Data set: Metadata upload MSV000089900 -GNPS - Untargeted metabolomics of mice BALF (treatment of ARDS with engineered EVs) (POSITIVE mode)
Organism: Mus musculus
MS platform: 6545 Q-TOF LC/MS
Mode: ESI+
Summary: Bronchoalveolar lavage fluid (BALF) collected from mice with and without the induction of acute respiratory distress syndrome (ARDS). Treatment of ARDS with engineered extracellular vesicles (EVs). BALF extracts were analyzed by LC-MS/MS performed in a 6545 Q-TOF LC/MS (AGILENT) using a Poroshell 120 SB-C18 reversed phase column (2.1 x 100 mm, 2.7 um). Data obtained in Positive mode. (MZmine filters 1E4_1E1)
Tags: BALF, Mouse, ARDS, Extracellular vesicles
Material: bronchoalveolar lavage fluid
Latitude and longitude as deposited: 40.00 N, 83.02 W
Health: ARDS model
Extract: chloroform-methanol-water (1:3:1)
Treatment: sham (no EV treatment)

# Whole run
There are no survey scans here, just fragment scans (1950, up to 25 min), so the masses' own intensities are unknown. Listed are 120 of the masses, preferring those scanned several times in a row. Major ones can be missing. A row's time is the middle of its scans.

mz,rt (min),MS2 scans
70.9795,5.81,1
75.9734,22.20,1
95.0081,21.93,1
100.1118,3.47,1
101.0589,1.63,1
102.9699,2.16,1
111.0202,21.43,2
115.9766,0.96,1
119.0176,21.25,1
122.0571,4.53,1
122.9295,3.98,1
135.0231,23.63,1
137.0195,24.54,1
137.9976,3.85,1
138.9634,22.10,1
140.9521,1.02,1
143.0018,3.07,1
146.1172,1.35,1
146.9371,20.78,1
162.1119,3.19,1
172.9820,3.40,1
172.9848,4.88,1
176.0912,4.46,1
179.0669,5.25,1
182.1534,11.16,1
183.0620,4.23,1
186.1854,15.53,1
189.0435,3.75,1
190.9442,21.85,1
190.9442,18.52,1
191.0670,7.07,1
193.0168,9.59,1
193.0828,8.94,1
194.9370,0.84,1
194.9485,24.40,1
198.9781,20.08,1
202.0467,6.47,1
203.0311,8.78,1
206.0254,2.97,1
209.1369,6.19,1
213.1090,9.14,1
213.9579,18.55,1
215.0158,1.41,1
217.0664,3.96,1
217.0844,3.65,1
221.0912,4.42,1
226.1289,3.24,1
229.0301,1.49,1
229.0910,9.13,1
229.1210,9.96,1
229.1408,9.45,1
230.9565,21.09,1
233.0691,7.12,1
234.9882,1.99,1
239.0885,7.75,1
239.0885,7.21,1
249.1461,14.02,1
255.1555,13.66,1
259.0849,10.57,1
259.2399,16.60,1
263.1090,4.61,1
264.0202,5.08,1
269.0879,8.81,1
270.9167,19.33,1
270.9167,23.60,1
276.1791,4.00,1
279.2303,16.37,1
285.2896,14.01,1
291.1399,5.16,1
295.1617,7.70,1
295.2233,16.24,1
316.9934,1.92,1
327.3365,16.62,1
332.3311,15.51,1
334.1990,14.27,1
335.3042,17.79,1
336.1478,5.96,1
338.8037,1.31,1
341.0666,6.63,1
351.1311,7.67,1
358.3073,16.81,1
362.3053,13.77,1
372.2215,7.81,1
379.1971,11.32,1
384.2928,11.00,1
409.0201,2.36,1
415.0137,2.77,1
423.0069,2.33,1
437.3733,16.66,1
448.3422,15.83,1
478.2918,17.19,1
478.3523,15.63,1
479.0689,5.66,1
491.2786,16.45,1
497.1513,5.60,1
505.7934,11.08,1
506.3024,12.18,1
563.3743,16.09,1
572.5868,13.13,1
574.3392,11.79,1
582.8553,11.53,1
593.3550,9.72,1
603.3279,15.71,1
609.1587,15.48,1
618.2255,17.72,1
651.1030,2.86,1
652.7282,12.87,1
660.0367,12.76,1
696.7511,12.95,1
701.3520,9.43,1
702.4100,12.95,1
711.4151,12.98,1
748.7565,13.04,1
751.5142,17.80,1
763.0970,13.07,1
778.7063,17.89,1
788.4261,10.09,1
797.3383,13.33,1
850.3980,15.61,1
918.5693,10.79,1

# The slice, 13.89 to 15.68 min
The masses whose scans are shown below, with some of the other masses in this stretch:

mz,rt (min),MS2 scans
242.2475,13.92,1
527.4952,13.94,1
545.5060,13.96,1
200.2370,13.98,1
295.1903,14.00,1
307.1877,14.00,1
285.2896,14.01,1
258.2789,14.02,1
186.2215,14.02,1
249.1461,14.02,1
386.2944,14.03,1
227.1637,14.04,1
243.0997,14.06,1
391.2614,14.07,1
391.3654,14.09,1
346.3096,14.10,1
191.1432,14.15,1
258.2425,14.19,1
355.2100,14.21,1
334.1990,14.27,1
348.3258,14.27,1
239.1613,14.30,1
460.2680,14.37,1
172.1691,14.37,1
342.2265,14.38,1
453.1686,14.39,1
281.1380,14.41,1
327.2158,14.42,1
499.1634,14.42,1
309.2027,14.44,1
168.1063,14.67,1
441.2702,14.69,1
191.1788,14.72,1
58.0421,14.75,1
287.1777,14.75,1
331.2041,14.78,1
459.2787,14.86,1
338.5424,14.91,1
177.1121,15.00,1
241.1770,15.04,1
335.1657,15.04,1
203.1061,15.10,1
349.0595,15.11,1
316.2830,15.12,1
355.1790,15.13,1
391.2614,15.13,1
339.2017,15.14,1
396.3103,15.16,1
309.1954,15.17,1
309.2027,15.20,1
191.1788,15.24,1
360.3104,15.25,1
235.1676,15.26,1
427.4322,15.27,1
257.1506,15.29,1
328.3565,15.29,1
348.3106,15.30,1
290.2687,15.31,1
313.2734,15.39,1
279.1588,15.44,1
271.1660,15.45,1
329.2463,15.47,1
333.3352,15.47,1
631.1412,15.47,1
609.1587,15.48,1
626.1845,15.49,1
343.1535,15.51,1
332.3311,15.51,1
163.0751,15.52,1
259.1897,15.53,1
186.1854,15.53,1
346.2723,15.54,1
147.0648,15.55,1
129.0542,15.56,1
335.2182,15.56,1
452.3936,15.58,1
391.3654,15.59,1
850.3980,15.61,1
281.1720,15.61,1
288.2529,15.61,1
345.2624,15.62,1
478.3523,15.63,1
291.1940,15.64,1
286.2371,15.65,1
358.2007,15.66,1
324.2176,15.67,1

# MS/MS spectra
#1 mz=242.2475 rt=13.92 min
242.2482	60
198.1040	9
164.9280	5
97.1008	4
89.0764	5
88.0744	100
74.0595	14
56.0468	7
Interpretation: Best ion formula, uncertain: C15H32NO+. May be an in-source fragment. (p = 0.72).
Peaks: m/z 74.0595 C3H8NO+; m/z 88.0744 C4H10NO+; m/z 97.1008 C7H13+; m/z 242.2482 C15H32NO+ precursor

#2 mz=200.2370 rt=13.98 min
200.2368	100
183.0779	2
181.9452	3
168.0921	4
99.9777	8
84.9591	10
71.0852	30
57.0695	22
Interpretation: Ion formula C13H30N+; adduct and structure open. (p = 1.00). Likely class: Organonitrogen compounds.
Peaks: m/z 57.0695 C4H9+; m/z 71.0852 C5H11+; m/z 200.2368 C13H30N+ precursor

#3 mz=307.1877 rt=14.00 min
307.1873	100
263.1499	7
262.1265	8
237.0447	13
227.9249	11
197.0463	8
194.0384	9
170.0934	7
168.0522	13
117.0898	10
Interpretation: Best ion formula, uncertain: C16H28NaO4+. This ion alone may not settle the call.

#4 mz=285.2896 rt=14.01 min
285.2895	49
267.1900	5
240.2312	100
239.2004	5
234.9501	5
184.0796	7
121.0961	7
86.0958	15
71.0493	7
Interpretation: Ion C17H37N2O+, likely [M+H]+ of C17H36N2O; structure open. (p = 0.87).
Peaks: m/z 71.0493 C4H7O+; m/z 86.0958 C5H12N+; m/z 240.2312 C15H30NO+ (loss of C2H7N); m/z 285.2895 C17H37N2O+ precursor

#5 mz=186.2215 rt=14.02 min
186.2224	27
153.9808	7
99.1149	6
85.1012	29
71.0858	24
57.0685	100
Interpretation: Ion formula C12H28N+; adduct and structure open. This scan alone may not settle the call.

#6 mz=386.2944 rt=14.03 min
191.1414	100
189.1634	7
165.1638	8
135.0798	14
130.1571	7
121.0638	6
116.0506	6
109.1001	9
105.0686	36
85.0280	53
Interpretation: Unassigned.

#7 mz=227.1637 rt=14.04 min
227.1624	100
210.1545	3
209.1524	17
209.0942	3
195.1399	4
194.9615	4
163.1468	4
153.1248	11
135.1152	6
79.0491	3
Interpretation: Ion C13H23O3+, likely [M+H]+ of C13H22O3; structure open.

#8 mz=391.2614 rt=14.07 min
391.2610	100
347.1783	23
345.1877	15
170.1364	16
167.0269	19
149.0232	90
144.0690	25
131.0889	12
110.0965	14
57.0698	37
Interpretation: No confident match or formula.

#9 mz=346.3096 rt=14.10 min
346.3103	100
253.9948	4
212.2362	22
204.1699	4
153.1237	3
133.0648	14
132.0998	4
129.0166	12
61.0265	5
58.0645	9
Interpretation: Ion formula C23H40NO+; adduct and structure open. (p = 0.97).
Peaks: m/z 58.0645 C3H8N+; m/z 133.0648 C9H9O+; m/z 212.2362 C14H30N+; m/z 346.3103 C23H40NO+ precursor

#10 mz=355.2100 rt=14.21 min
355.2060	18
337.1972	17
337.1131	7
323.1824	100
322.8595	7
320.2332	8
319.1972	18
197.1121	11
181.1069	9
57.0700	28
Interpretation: Precursor loses H2O to 337.1972, CH4O to 323.1824. Candidate ion formulas, none certain: C19H31O6+, score 0.72. Assuming C19H31O6+: fragment formulas: 323.1824 C18H27O5+, 181.1069 C7H17O5+, 57.0700 C4H9+.

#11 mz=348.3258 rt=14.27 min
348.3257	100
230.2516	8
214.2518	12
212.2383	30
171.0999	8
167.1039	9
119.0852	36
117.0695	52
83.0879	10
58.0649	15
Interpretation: Best ion formula, uncertain: C23H42NO+. (p = 0.80).
Peaks: m/z 58.0649 C3H8N+; m/z 117.0695 C9H9+; m/z 119.0852 C9H11+; m/z 214.2518 C14H32N+; m/z 348.3257 C23H42NO+ precursor

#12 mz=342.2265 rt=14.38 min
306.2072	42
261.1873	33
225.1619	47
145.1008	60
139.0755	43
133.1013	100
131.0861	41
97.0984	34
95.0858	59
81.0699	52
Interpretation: Best ion formula, uncertain: C18H32NO5+. (p = 0.80).
Peaks: m/z 81.0699 C6H9+; m/z 95.0858 C7H11+; m/z 131.0861 C10H11+; m/z 133.1013 C10H13+; m/z 139.0755 C8H11O2+; m/z 145.1008 C11H13+; m/z 225.1619 C17H21+; m/z 306.2072 C18H28NO3+ (loss of 2 H2O)

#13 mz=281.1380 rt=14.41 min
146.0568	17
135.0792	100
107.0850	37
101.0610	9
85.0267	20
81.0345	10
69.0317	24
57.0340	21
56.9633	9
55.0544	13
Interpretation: Ion formula C15H21O5+; adduct and structure open. (p = 1.00).
Peaks: m/z 55.0544 C4H7+; m/z 57.0340 C3H5O+; m/z 107.0850 C8H11+; m/z 135.0792 C9H11O+
Chance of each structure for C15H22O6 [M+H-H2O]+: Cc1ccc(C2OC(CO)C(O)C(C(O)CO)O2)cc1C: 0.18; Cc1ccc(C2OCC(O)C(C(O)C(O)CO)O2)cc1C: 0.08; something else: 0.74

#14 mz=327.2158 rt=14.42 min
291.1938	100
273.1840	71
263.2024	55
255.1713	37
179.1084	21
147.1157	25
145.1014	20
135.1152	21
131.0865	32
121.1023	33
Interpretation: Ion formula C18H31O5+; adduct and structure open. This scan alone may not settle the call.

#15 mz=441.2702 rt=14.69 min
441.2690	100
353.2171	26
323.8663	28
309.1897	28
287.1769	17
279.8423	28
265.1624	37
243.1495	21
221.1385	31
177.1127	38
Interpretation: Best ion formula, uncertain: C20H41O10+. This scan alone may not settle the call.

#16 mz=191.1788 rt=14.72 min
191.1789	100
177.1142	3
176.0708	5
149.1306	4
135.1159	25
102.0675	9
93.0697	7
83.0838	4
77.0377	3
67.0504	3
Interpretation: Ion formula C14H23+; adduct and structure open. (p = 0.97).
Peaks: m/z 77.0377 C6H5+; m/z 93.0697 C7H9+ (loss of C7H14); m/z 135.1159 C10H15+ (loss of C4H8); m/z 191.1789 C14H23+ precursor

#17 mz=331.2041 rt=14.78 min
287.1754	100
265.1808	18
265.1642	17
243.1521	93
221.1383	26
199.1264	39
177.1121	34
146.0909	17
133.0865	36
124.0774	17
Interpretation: No annotation.

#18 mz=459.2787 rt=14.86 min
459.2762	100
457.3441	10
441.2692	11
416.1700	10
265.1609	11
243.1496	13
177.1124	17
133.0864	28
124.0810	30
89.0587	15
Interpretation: Best ion formula, uncertain: C20H43O11+.

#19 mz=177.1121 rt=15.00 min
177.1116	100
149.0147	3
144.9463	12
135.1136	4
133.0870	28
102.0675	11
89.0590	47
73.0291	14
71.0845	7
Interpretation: Ion formula C8H17O4+; adduct and structure open. (p = 0.92).
Peaks: m/z 71.0845 C5H11+; m/z 73.0291 C3H5O2+; m/z 89.0590 C4H9O2+ (loss of C4H8O2); m/z 177.1116 C8H17O4+ precursor

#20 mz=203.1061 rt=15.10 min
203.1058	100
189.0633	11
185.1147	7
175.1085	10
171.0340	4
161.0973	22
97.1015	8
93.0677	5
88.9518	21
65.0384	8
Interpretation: Ion formula C13H15O2+; adduct and structure open. This scan alone may not settle the call.

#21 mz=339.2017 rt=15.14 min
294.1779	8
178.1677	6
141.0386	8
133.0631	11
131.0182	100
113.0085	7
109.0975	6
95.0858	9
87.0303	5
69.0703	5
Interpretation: No confident match or formula.

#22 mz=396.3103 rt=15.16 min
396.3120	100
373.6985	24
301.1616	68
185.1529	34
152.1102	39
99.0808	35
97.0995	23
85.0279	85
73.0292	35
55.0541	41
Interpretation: Best ion formula, uncertain: C23H42NO4+.

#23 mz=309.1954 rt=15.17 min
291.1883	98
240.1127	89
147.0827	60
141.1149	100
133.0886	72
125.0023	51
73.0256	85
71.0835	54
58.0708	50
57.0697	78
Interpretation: Not annotated.

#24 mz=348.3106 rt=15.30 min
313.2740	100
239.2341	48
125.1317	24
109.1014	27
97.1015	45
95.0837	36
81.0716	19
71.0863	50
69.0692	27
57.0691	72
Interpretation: Ion C19H42NO4+, likely [M+NH4]+ of C19H38O4; structure open. (p = 0.99).
Peaks: m/z 57.0691 C4H9+; m/z 69.0692 C5H9+; m/z 71.0863 C5H11+; m/z 97.1015 C7H13+; m/z 109.1014 C8H13+; m/z 125.1317 C9H17+; m/z 313.2740 C19H37O3+ (loss of H2O + NH3)

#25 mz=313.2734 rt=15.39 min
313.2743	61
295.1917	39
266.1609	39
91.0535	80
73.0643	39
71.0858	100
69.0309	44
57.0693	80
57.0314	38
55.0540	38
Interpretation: A weak lead: MG 16:0, C19H38O4, [M+H-H2O]+.

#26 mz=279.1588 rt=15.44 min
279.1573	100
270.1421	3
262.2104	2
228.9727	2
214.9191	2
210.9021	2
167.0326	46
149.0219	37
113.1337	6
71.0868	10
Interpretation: Ion C16H23O4+, likely [M+H]+ of C16H22O4; structure open. (p = 0.88). Likely class: Benzene and substituted derivatives. This scan alone may not settle the call.
Peaks: m/z 149.0219 C8H5O3+; m/z 167.0326 C8H7O4+; m/z 279.1573 C16H23O4+ precursor
Chance of each structure for C16H22O4 [M+H]+: Octyl hydrogen phthalate, CCCCCCCCOC(=O)c1ccccc1C(=O)O: 0.22; Diisobutyl phthalate, CC(C)COC(=O)c1ccccc1C(=O)OCC(C)C: 0.11; Dibutyl phthalate, CCCCOC(=O)c1ccccc1C(=O)OCCCC: 0.09; 1-O-ethyl 2-O-hexyl benzene-1,2-dicarboxylate, CCCCCCOC(=O)c1ccccc1C(=O)OCC (in silico): 0.03; something else: 0.55

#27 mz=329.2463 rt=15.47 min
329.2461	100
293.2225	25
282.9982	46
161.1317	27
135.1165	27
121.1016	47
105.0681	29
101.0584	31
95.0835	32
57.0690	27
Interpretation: Best ion formula, uncertain: C22H33O2+. Some main peaks are unassigned, so the spectrum may be mixed.

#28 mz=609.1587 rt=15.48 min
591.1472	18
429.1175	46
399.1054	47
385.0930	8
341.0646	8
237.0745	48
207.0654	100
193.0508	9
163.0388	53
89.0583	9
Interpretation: Ion C31H29O13+, likely [M+H]+ of C31H28O13; structure open. (p = 0.94).
Peaks: m/z 89.0583 C4H9O2+; m/z 163.0388 C9H7O3+; m/z 207.0654 C11H11O4+; m/z 237.0745 C12H13O5+; m/z 341.0646 C18H13O7+; m/z 399.1054 C21H19O8+; m/z 429.1175 C22H21O9+; m/z 591.1472 C31H27O12+ (loss of H2O)

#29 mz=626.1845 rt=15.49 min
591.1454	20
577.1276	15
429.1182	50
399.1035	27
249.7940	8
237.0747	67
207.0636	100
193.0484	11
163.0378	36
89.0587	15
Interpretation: Elutes with scan 28, and the two masses fit one molecule, C31H28O13, as [M+H]+ there and [M+NH4]+ here. That would make the ion C31H32NO13+.
Peaks: m/z 89.0587 C4H9O2+; m/z 163.0378 C9H7O3+; m/z 193.0484 C10H9O4+; m/z 207.0636 C11H11O4+; m/z 237.0747 C12H13O5+; m/z 399.1035 C21H19O8+; m/z 429.1182 C22H21O9+; m/z 591.1454 C31H27O12+ (loss of H2O + NH3)
Chance of each structure for C31H28O13 [M+NH4]+: COC(=O)c1ccc(C(=O)OCCOC(=O)c2ccc(C(=O)OCCOC(=O)c3ccc(C(=O)OCCO)cc3)cc2)cc1 (in silico): 0.15; something else: 0.85

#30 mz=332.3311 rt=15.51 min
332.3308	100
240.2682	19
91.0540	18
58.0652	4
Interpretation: [M]+ of C23H42N: Benzyl-dimethyl-tetradecylammonium, CCCCCCCCCCCCCC[N+](C)(C)Cc1ccccc1, or an isomer much like it. (p = 0.96). Likely class: Benzene and substituted derivatives.
Peaks: m/z 58.0652 C3H8N+; m/z 91.0540 C7H7+; m/z 240.2682 C16H34N+ (loss of C7H8); m/z 332.3308 C23H42N+ precursor

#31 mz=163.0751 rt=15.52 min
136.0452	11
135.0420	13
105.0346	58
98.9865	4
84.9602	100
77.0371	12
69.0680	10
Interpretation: Best ion formula, uncertain: C10H11O2+. May be an in-source fragment. Some main peaks are unassigned, so the spectrum may be mixed.

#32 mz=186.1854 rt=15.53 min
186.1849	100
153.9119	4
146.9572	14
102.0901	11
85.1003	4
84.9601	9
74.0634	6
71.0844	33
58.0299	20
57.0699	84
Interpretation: Ion C11H24NO+, likely [M+H]+ of C11H23NO; structure open. This scan alone may not settle the call. (p = 0.80).
Peaks: m/z 57.0699 C4H9+; m/z 71.0844 C5H11+; m/z 85.1003 C6H13+; m/z 102.0901 C5H12NO+ (loss of C6H12); m/z 186.1849 C11H24NO+ precursor

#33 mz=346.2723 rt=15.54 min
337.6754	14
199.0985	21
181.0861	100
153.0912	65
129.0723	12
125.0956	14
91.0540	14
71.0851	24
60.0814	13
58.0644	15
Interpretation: Best ion formula, uncertain: C22H36NO2+.

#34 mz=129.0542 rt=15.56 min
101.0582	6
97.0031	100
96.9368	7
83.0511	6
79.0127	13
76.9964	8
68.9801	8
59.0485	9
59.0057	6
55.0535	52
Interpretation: Ion formula C6H9O3+; adduct and structure open. May be an in-source fragment. Some main peaks are unassigned, so the spectrum may be mixed.

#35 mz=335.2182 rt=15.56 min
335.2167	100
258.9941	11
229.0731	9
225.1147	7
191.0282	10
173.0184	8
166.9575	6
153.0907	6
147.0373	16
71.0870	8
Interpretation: Unassigned.

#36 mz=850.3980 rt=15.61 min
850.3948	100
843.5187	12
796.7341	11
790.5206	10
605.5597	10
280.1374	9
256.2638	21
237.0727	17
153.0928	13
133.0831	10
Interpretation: Unknown.

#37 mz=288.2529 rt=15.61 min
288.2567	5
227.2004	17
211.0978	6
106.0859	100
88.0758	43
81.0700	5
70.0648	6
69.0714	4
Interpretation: C16H33NO3, seen as [M+H]+. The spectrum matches Lauryl diethanolamide, CCCCCCCCCCCC(=O)N(CCO)CCO (MSI level 2). Branching and double-bond position are not determined by this spectrum.
Peaks: m/z 70.0648 C4H8N+; m/z 81.0700 C6H9+; m/z 88.0758 C4H10NO+; m/z 106.0859 C4H12NO2+; m/z 227.2004 C14H27O2+ (loss of C2H7NO)

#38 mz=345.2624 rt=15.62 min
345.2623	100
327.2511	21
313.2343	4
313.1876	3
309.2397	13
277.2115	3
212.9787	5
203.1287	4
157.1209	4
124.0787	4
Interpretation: Ion formula C19H37O5+; adduct and structure open. (p = 0.95).
Peaks: m/z 157.1209 C9H17O2+; m/z 309.2397 C19H33O3+ (loss of 2 H2O); m/z 313.2343 C18H33O4+ (loss of CH4O); m/z 327.2511 C19H35O4+ (loss of H2O); m/z 345.2623 C19H37O5+ precursor

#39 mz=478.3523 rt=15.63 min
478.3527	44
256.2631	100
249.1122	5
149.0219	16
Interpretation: Candidate ion formulas, none certain: C28H48NO5+, score 0.83. If right, neutral C28H47NO5, [M+H]+. Assuming C28H48NO5+: assigned ions: 256.2631 C16H34NO+, 249.1122 C14H17O4+, 149.0219 C8H5O3+.

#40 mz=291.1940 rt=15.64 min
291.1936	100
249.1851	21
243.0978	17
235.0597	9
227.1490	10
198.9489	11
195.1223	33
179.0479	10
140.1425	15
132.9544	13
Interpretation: Best ion formula, uncertain: C18H27O3+. This scan alone may not settle the call.

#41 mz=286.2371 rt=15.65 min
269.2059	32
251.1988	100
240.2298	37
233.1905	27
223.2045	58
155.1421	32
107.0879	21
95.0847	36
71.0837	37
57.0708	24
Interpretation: Ion formula C16H32NO3+; adduct and structure open. (p = 0.99).
Peaks: m/z 95.0847 C7H11+; m/z 155.1421 C10H19O+; m/z 223.2045 C15H27O+ (loss of CH5NO2); m/z 233.1905 C16H25O+ (loss of 2 H2O + NH3); m/z 240.2298 C15H30NO+ (loss of CH2O2); m/z 251.1988 C16H27O2+ (loss of H2O + NH3)

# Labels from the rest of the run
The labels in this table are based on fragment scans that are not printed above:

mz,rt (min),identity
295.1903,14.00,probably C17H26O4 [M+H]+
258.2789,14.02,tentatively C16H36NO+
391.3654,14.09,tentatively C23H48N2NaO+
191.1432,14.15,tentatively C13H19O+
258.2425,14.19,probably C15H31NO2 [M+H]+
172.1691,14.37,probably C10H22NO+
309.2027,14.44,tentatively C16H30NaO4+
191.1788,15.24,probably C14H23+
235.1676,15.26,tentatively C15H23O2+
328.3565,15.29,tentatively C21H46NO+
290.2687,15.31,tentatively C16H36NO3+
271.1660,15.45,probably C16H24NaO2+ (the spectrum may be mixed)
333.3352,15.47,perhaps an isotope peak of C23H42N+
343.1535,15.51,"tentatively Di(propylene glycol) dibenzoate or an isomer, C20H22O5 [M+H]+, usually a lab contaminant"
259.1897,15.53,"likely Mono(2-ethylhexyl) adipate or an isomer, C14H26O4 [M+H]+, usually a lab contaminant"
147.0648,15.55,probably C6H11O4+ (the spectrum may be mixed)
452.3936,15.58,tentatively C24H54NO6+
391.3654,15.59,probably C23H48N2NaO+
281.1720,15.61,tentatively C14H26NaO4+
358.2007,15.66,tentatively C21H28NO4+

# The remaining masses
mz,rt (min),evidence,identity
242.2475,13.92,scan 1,tentatively C15H32NO+
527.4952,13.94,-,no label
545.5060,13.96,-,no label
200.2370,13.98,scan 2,C13H30N+
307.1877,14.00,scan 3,tentatively C16H28NaO4+
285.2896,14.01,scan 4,probably C17H36N2O [M+H]+
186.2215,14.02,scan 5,probably C12H28N+
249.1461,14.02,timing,probably [M+Na]+ of the molecule that gives 227.1637 (C13H22O3)
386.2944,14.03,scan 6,no label
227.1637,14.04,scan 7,probably C13H22O3 [M+H]+
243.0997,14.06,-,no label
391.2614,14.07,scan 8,no label
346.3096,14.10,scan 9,C23H40NO+
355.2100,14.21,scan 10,no label
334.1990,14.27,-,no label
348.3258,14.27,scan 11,tentatively C23H42NO+
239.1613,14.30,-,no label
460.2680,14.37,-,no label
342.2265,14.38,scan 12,tentatively C18H32NO5+
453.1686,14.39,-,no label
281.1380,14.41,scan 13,C15H21O5+
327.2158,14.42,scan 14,probably C18H31O5+
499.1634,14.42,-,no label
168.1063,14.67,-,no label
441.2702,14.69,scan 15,tentatively C20H41O10+
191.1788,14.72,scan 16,C14H23+
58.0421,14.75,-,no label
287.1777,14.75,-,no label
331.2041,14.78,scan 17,no label
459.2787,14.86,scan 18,tentatively C20H43O11+
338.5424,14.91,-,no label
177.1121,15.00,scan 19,C8H17O4+
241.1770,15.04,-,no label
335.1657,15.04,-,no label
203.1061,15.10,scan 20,probably C13H15O2+
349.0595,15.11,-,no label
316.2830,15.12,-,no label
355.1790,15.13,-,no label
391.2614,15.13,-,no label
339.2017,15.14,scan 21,no label
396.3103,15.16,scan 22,tentatively C23H42NO4+
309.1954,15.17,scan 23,no label
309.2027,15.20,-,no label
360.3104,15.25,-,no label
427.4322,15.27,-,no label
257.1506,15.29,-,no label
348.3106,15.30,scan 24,probably C19H38O4 [M+NH4]+
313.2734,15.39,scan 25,"tentatively MG 16:0, C19H38O4 [M+H-H2O]+"
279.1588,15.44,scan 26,probably C16H22O4 [M+H]+
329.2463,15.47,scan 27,tentatively C22H33O2+ (the spectrum may be mixed)
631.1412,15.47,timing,probably [M+Na]+ of the molecule that gives 609.1587 (C31H28O13)
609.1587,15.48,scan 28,probably C31H28O13 [M+H]+
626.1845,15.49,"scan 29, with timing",probably [M+NH4]+ of the molecule that gives 609.1587 (C31H28O13)
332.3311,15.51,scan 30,"Benzyl-dimethyl-tetradecylammonium or an isomer, C23H42N [M]+, usually a lab contaminant"
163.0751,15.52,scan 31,tentatively C10H11O2+ (the spectrum may be mixed)
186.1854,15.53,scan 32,probably C11H23NO [M+H]+
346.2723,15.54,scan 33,tentatively C22H36NO2+
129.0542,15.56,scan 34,probably C6H9O3+ (the spectrum may be mixed)
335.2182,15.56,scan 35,no label
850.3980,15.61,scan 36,no label
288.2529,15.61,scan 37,"putatively Lauryl diethanolamide or an isomer, C16H33NO3 [M+H]+, usually a lab contaminant"
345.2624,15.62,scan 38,C19H37O5+
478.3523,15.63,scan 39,no label
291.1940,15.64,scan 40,tentatively C18H27O3+
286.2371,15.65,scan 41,C16H32NO3+
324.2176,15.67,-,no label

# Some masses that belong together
- At 14.04 min, 2 masses probably come from one molecule, C13H22O3: 227.1637 [M+H]+ and 249.1461 [M+Na]+.
- At 15.48 min, 3 masses probably come from one molecule, C31H28O13: 609.1587 [M+H]+, 631.1412 [M+Na]+ and 626.1845 [M+NH4]+.